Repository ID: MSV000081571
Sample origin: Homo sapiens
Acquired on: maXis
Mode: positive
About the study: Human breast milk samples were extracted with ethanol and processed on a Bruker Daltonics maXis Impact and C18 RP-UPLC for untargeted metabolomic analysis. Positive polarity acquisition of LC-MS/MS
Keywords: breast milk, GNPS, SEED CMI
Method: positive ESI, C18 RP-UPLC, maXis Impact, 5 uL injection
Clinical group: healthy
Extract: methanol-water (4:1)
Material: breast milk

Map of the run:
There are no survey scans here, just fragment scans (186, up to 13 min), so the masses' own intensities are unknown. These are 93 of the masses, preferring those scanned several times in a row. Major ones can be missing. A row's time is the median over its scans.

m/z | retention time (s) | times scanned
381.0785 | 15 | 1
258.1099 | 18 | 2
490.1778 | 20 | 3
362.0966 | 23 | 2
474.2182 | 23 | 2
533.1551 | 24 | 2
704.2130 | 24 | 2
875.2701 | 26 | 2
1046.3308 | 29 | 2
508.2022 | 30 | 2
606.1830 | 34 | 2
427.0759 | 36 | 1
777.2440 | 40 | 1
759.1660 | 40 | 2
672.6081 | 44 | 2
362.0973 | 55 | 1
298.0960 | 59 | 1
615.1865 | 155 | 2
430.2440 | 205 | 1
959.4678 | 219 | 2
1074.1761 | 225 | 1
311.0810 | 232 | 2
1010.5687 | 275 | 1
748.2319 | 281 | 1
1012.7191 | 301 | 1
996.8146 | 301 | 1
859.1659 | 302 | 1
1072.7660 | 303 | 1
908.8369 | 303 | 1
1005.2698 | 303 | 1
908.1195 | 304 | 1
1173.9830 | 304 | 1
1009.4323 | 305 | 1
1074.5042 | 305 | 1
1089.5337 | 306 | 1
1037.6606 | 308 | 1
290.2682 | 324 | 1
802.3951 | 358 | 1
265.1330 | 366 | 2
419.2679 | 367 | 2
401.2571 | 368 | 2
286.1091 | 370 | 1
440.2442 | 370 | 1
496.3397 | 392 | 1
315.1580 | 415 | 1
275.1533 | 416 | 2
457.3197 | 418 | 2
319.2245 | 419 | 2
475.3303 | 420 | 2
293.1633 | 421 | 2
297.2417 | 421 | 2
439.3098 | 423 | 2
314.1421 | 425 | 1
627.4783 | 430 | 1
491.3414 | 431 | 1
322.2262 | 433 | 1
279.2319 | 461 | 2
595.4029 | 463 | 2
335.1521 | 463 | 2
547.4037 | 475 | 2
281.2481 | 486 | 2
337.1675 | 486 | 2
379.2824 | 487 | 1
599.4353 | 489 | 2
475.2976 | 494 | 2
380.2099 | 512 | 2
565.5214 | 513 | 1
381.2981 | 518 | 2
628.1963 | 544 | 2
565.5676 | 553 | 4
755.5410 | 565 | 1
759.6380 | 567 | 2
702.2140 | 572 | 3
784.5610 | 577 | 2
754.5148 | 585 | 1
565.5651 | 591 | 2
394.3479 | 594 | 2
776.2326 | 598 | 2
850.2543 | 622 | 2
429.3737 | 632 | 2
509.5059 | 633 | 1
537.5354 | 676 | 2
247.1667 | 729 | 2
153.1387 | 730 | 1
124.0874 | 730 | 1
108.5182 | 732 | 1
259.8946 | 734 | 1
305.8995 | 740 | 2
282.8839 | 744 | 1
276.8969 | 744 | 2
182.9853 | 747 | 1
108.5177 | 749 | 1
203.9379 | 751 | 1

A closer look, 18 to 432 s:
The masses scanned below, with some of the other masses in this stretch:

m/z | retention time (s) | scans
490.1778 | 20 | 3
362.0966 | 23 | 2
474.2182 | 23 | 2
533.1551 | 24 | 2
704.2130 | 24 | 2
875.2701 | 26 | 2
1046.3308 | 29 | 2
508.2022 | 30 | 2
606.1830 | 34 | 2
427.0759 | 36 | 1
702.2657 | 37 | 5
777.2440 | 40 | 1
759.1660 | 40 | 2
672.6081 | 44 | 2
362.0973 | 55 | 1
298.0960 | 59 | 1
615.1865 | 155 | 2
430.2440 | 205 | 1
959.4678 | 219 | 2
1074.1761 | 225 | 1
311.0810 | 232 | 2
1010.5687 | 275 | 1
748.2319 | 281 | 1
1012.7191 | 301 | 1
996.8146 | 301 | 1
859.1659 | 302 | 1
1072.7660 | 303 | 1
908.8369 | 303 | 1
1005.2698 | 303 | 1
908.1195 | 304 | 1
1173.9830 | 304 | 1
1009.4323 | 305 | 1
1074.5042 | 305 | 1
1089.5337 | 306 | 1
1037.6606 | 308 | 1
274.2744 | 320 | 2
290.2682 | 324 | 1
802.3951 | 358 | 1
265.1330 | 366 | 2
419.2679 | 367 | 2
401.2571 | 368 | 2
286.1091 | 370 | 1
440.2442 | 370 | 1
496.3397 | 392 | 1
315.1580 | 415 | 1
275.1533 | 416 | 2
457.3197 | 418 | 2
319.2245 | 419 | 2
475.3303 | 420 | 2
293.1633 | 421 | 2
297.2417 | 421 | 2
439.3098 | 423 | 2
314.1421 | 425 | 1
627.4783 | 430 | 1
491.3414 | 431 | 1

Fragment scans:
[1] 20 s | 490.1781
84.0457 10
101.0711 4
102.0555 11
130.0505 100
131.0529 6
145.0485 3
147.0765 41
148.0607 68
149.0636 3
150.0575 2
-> Reads as magnesium adduct ion (MgC17H30N4O11+).

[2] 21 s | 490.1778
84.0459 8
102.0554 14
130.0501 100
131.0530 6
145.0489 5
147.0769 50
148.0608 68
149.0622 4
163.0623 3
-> Reads as magnesium adduct ion (MgC17H30N4O11+).

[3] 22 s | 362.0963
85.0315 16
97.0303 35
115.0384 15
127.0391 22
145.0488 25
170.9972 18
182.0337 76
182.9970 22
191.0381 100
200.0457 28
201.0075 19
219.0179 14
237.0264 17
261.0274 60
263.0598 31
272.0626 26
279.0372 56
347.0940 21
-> Mass differences fit C6H12O6 to 182.0337. Fragments with one fitting formula: 127.0391 C6H7O3+, 115.0384 C5H7O3+.

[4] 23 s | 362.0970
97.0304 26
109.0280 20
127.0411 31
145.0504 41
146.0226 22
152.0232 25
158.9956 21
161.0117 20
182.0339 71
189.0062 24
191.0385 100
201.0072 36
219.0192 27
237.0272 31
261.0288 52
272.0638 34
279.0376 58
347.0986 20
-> Mass differences fit C6H12O6 to 182.0339.

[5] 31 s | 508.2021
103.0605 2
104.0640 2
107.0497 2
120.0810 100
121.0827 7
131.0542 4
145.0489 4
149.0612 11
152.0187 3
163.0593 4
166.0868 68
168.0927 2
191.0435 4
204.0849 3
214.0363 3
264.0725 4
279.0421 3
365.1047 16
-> Fragments with one fitting formula: 166.0868 C9H12NO2+, 120.0810 C8H10N+. Possible markers: 120.0810 (phenylalanine immonium).

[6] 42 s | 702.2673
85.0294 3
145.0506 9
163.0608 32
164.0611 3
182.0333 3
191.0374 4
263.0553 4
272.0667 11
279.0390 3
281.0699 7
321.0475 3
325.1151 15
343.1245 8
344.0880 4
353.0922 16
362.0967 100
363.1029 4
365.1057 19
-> Unknown.

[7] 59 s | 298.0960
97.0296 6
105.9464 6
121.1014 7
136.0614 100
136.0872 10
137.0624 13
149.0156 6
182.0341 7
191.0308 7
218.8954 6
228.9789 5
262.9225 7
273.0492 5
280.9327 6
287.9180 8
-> [M+H]+ of C11H15N5O3S; a weak lead is 5'-methylthioadenosine, CSCC1OC(n2cnc3c(N)ncnc32)C(O)C1O or something close to it.
Peak formulas, by exact mass:
  m/z 136.0872 C7H10N3+
  m/z 136.0614 C5H6N5+
Structure candidates for C11H15N5O3S [M+H]+, most likely first:
  5'-methylthioadenosine, CSCC1OC(n2cnc3c(N)ncnc32)C(O)C1O 0.34
  not listed 0.66

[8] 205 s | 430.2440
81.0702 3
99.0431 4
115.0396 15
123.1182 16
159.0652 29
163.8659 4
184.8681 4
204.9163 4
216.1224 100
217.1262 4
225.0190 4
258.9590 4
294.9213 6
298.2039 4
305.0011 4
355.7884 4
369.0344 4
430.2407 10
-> Tentative composition C21H36NO8+. A better scan would help confirm this.
Peak formulas, by exact mass:
  m/z 430.2407 C21H36NO8+ precursor
  m/z 216.1224 C10H18NO4+
  m/z 159.0652 C7H11O4+
  m/z 115.0396 C5H7O3+
  m/z 99.0431 C5H7O2+

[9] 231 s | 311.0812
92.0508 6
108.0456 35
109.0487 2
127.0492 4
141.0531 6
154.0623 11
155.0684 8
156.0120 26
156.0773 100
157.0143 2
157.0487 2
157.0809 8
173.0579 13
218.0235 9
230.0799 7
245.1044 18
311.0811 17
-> Likely Sulfadimethoxine, COc1cc(NS(=O)(=O)c2ccc(N)cc2)nc(OC)n1 (C12H14N4O4S, [M+H]+). Likely class: Benzene and substituted derivatives.
Peak formulas, by exact mass:
  m/z 311.0811 C12H15N4O4S+ precursor
  m/z 245.1044 C12H13N4O2+ loss of H2O2S
  m/z 218.0235 C6H8N3O4S+ (piece *S(=O)(=O)Nc1cc(OC)nc(OC)n1)
  m/z 173.0579 C9H7N3O+•
  m/z 156.0773 C6H10N3O2+ (piece *Nc1cc(OC)nc(OC)n1)
  m/z 156.0120 C6H6NO2S+ (piece *S(=O)(=O)c1ccc(N)cc1)
  m/z 154.0623 C8H10O3+•
Structure candidates for C12H14N4O4S [M+H]+, most likely first:
  Sulfadimethoxine, COc1cc(NS(=O)(=O)c2ccc(N)cc2)nc(OC)n1 0.79
  sulphamoprine, COc1cc(OC)nc(NS(=O)(=O)c2ccc(N)cc2)n1 0.09
  Sulfadoxine, COc1ncnc(NS(=O)(=O)c2ccc(N)cc2)c1OC 0.05
  not listed 0.07

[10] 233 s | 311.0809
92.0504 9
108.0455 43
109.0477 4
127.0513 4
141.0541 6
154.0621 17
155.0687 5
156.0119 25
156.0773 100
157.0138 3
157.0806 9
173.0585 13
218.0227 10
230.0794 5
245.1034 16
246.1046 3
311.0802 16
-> Likely Sulfadimethoxine, COc1cc(NS(=O)(=O)c2ccc(N)cc2)nc(OC)n1 (C12H14N4O4S, [M+H]+). Likely class: Benzene and substituted derivatives.
Peak formulas, by exact mass:
  m/z 311.0802 C12H15N4O4S+ precursor
  m/z 245.1034 C12H13N4O2+ loss of H2O2S
  m/z 218.0227 C6H8N3O4S+ (piece *S(=O)(=O)Nc1cc(OC)nc(OC)n1)
  m/z 173.0585 C9H7N3O+•
  m/z 156.0773 C6H10N3O2+ (piece *Nc1cc(OC)nc(OC)n1)
  m/z 156.0119 C6H6NO2S+ (piece *S(=O)(=O)c1ccc(N)cc1)
  m/z 154.0621 C8H10O3+•
  m/z 141.0541 C7H9O3+
  m/z 92.0504 C6H6N+ (piece *c1ccc(N)cc1)
Structure candidates for C12H14N4O4S [M+H]+, most likely first:
  Sulfadimethoxine, COc1cc(NS(=O)(=O)c2ccc(N)cc2)nc(OC)n1 0.79
  sulphamoprine, COc1cc(OC)nc(NS(=O)(=O)c2ccc(N)cc2)n1 0.09
  Sulfadoxine, COc1ncnc(NS(=O)(=O)c2ccc(N)cc2)c1OC 0.05
  not listed 0.07

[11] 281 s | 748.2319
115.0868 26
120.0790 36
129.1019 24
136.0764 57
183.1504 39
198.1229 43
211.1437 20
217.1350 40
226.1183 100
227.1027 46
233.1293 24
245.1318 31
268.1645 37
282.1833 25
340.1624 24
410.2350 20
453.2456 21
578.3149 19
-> Fragments with one fitting formula: 136.0764 C8H10NO+, 115.0868 C5H11N2O+. Possible markers: 136.0764 (tyrosine immonium).

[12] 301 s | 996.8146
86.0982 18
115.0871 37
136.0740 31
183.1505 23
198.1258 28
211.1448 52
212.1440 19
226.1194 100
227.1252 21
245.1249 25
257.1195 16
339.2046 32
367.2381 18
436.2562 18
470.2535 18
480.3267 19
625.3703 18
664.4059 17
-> Fragments with one fitting formula: 115.0871 C5H11N2O+.

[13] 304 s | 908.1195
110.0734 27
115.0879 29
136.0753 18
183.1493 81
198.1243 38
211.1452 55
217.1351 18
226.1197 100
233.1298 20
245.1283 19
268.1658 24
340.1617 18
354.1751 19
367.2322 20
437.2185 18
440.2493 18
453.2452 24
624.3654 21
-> No annotation.

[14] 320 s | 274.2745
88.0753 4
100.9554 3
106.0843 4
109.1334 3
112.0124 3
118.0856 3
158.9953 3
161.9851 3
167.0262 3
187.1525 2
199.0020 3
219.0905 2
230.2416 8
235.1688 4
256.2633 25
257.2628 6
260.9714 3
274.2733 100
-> Composition C16H36NO2+; not identified further.

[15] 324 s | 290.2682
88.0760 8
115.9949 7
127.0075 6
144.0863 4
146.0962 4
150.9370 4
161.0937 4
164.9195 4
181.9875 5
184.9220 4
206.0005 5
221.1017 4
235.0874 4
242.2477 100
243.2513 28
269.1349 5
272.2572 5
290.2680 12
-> Tentative composition C16H36NO3+. A better scan would help confirm this.
Peak formulas, by exact mass:
  m/z 290.2680 C16H36NO3+ precursor
  m/z 272.2572 C16H34NO2+ loss of H2O
  m/z 242.2477 C15H32NO+ loss of CH4O2
  m/z 88.0760 C4H10NO+

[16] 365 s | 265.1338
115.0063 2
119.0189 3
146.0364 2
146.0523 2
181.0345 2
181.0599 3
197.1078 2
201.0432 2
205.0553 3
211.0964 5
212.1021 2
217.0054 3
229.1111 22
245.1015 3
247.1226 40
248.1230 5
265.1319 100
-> Tentative composition C17H17N2O+. A better scan would help confirm this.
Peak formulas, by exact mass:
  m/z 265.1319 C17H17N2O+ precursor
  m/z 247.1226 C17H15N2+ loss of H2O
  m/z 197.1078 C13H13N2+ loss of C4H4O

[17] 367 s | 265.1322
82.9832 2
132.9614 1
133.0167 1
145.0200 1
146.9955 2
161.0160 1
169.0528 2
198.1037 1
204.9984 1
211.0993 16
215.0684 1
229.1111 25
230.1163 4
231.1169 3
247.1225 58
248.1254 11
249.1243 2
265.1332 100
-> Tentative composition C17H17N2O+. A better scan would help confirm this.
Peak formulas, by exact mass:
  m/z 265.1332 C17H17N2O+ precursor
  m/z 247.1225 C17H15N2+ loss of H2O
  m/z 211.0993 C14H13NO+•

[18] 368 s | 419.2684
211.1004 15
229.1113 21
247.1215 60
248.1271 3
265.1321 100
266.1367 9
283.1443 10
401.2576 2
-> Formula candidates: C19H39N4O4S+, score 0.12.

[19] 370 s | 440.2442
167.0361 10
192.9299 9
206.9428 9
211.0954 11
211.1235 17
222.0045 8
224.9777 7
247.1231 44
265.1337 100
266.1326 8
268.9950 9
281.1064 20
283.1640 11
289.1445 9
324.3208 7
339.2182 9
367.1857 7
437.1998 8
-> Tentative composition C27H30N5O+.
Peak formulas, by exact mass:
  m/z 289.1445 C18H17N4+
  m/z 281.1064 C20H13N2+
  m/z 265.1337 C17H17N2O+
  m/z 247.1231 C17H15N2+
  m/z 211.1235 C14H15N2+

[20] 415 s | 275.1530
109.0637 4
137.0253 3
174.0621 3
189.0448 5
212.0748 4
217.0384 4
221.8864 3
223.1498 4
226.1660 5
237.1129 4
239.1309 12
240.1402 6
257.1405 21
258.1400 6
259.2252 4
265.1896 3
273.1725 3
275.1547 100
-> Mass differences fit 2 H2O to 239.1309.

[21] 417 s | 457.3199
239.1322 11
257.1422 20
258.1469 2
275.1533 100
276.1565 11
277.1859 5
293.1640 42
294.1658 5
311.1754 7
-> Formula candidates: C23H45N4O3S+, score 0.10.

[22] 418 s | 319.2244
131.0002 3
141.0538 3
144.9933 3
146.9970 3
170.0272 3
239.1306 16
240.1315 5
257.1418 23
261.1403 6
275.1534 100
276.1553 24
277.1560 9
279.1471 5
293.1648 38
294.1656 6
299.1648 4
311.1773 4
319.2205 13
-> Composition C18H32NaO3+; not identified further. Another ion of the same compound would help confirm this. Some main peaks are unassigned, so the spectrum may be mixed.

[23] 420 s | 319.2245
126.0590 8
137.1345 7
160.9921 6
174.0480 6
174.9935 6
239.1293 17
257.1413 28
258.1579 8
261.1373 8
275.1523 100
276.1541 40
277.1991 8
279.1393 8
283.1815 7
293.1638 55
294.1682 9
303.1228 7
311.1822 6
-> Composition C18H32NaO3+; not identified further. Another ion of the same compound would help confirm this. Some main peaks are unassigned, so the spectrum may be mixed.

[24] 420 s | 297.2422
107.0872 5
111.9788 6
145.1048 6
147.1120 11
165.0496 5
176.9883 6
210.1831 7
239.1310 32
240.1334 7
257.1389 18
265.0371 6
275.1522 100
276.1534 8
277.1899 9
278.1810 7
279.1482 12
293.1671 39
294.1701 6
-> Composition C18H33O3+; not identified further. A better scan would help confirm this. Some main peaks are unassigned, so the spectrum may be mixed.

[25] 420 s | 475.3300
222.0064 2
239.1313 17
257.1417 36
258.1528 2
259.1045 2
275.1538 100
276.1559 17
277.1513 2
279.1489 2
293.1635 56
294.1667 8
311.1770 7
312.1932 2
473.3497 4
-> Formula candidates: C31H43N2O2+, score 0.11.

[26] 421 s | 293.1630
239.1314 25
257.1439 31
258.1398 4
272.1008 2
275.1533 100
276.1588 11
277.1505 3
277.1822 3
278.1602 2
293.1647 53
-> Mass differences fit H2O to 275.1533, 3 H2O to 239.1314. Formula candidates: C11H25N4O3S+, score 0.32.

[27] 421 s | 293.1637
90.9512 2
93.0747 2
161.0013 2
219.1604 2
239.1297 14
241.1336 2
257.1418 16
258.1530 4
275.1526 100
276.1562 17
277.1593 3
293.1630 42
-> Mass differences fit H2O to 275.1526, 2 H2O to 257.1418.

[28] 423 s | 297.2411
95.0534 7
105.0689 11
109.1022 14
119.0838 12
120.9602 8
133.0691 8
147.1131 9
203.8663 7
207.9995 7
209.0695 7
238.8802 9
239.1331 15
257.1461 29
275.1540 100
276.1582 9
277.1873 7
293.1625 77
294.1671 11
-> Tentative composition C18H33O3+. A better scan would help confirm this. Some main peaks are unassigned, so the spectrum may be mixed.

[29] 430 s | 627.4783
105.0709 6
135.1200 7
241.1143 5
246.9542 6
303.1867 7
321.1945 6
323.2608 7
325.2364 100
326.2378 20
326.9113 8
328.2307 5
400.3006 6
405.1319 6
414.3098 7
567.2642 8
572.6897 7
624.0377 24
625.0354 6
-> Tentative composition C34H68NaO8+. A better scan would help confirm this.

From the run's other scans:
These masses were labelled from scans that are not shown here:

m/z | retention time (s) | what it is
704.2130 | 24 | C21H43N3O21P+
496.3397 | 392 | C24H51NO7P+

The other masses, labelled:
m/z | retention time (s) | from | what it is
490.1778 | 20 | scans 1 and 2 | probably a magnesium adduct ion
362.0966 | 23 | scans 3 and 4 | not assigned
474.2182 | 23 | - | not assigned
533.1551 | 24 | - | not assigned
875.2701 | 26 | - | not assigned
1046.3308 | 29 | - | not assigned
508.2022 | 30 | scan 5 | not assigned
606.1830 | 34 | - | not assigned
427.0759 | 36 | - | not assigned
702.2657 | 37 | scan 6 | not assigned
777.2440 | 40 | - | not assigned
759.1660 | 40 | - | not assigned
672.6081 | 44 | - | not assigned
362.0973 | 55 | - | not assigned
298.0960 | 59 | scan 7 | tentatively 5'-methylthioadenosine or an isomer, C11H15N5O3S [M+H]+
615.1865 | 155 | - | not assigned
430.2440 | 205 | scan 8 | tentatively C21H36NO8+
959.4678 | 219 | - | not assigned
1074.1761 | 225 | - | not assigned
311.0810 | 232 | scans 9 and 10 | likely Sulfadimethoxine, C12H14N4O4S [M+H]+, often an added standard
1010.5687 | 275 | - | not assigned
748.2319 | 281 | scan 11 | not assigned
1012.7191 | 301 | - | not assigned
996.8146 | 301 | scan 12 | not assigned
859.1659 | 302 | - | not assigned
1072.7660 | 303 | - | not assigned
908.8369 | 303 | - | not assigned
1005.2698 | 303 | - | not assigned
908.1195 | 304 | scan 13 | not assigned
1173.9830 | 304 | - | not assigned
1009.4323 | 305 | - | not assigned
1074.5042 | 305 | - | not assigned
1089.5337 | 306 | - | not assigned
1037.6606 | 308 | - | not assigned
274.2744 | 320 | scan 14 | probably C16H36NO2+
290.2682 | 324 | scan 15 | tentatively C16H36NO3+
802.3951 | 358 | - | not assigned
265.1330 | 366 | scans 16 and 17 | tentatively C17H17N2O+
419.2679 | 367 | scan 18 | not assigned
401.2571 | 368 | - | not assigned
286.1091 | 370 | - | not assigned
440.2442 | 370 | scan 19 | tentatively C27H30N5O+
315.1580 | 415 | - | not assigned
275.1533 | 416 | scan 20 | not assigned
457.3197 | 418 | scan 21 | not assigned
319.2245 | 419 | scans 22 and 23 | probably C18H32NaO3+ (the spectrum may be mixed)
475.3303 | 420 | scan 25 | not assigned
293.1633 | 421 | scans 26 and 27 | not assigned
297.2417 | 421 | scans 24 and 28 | probably C18H33O3+ (the spectrum may be mixed)
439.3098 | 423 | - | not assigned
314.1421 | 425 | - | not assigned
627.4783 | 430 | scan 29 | tentatively C34H68NaO8+
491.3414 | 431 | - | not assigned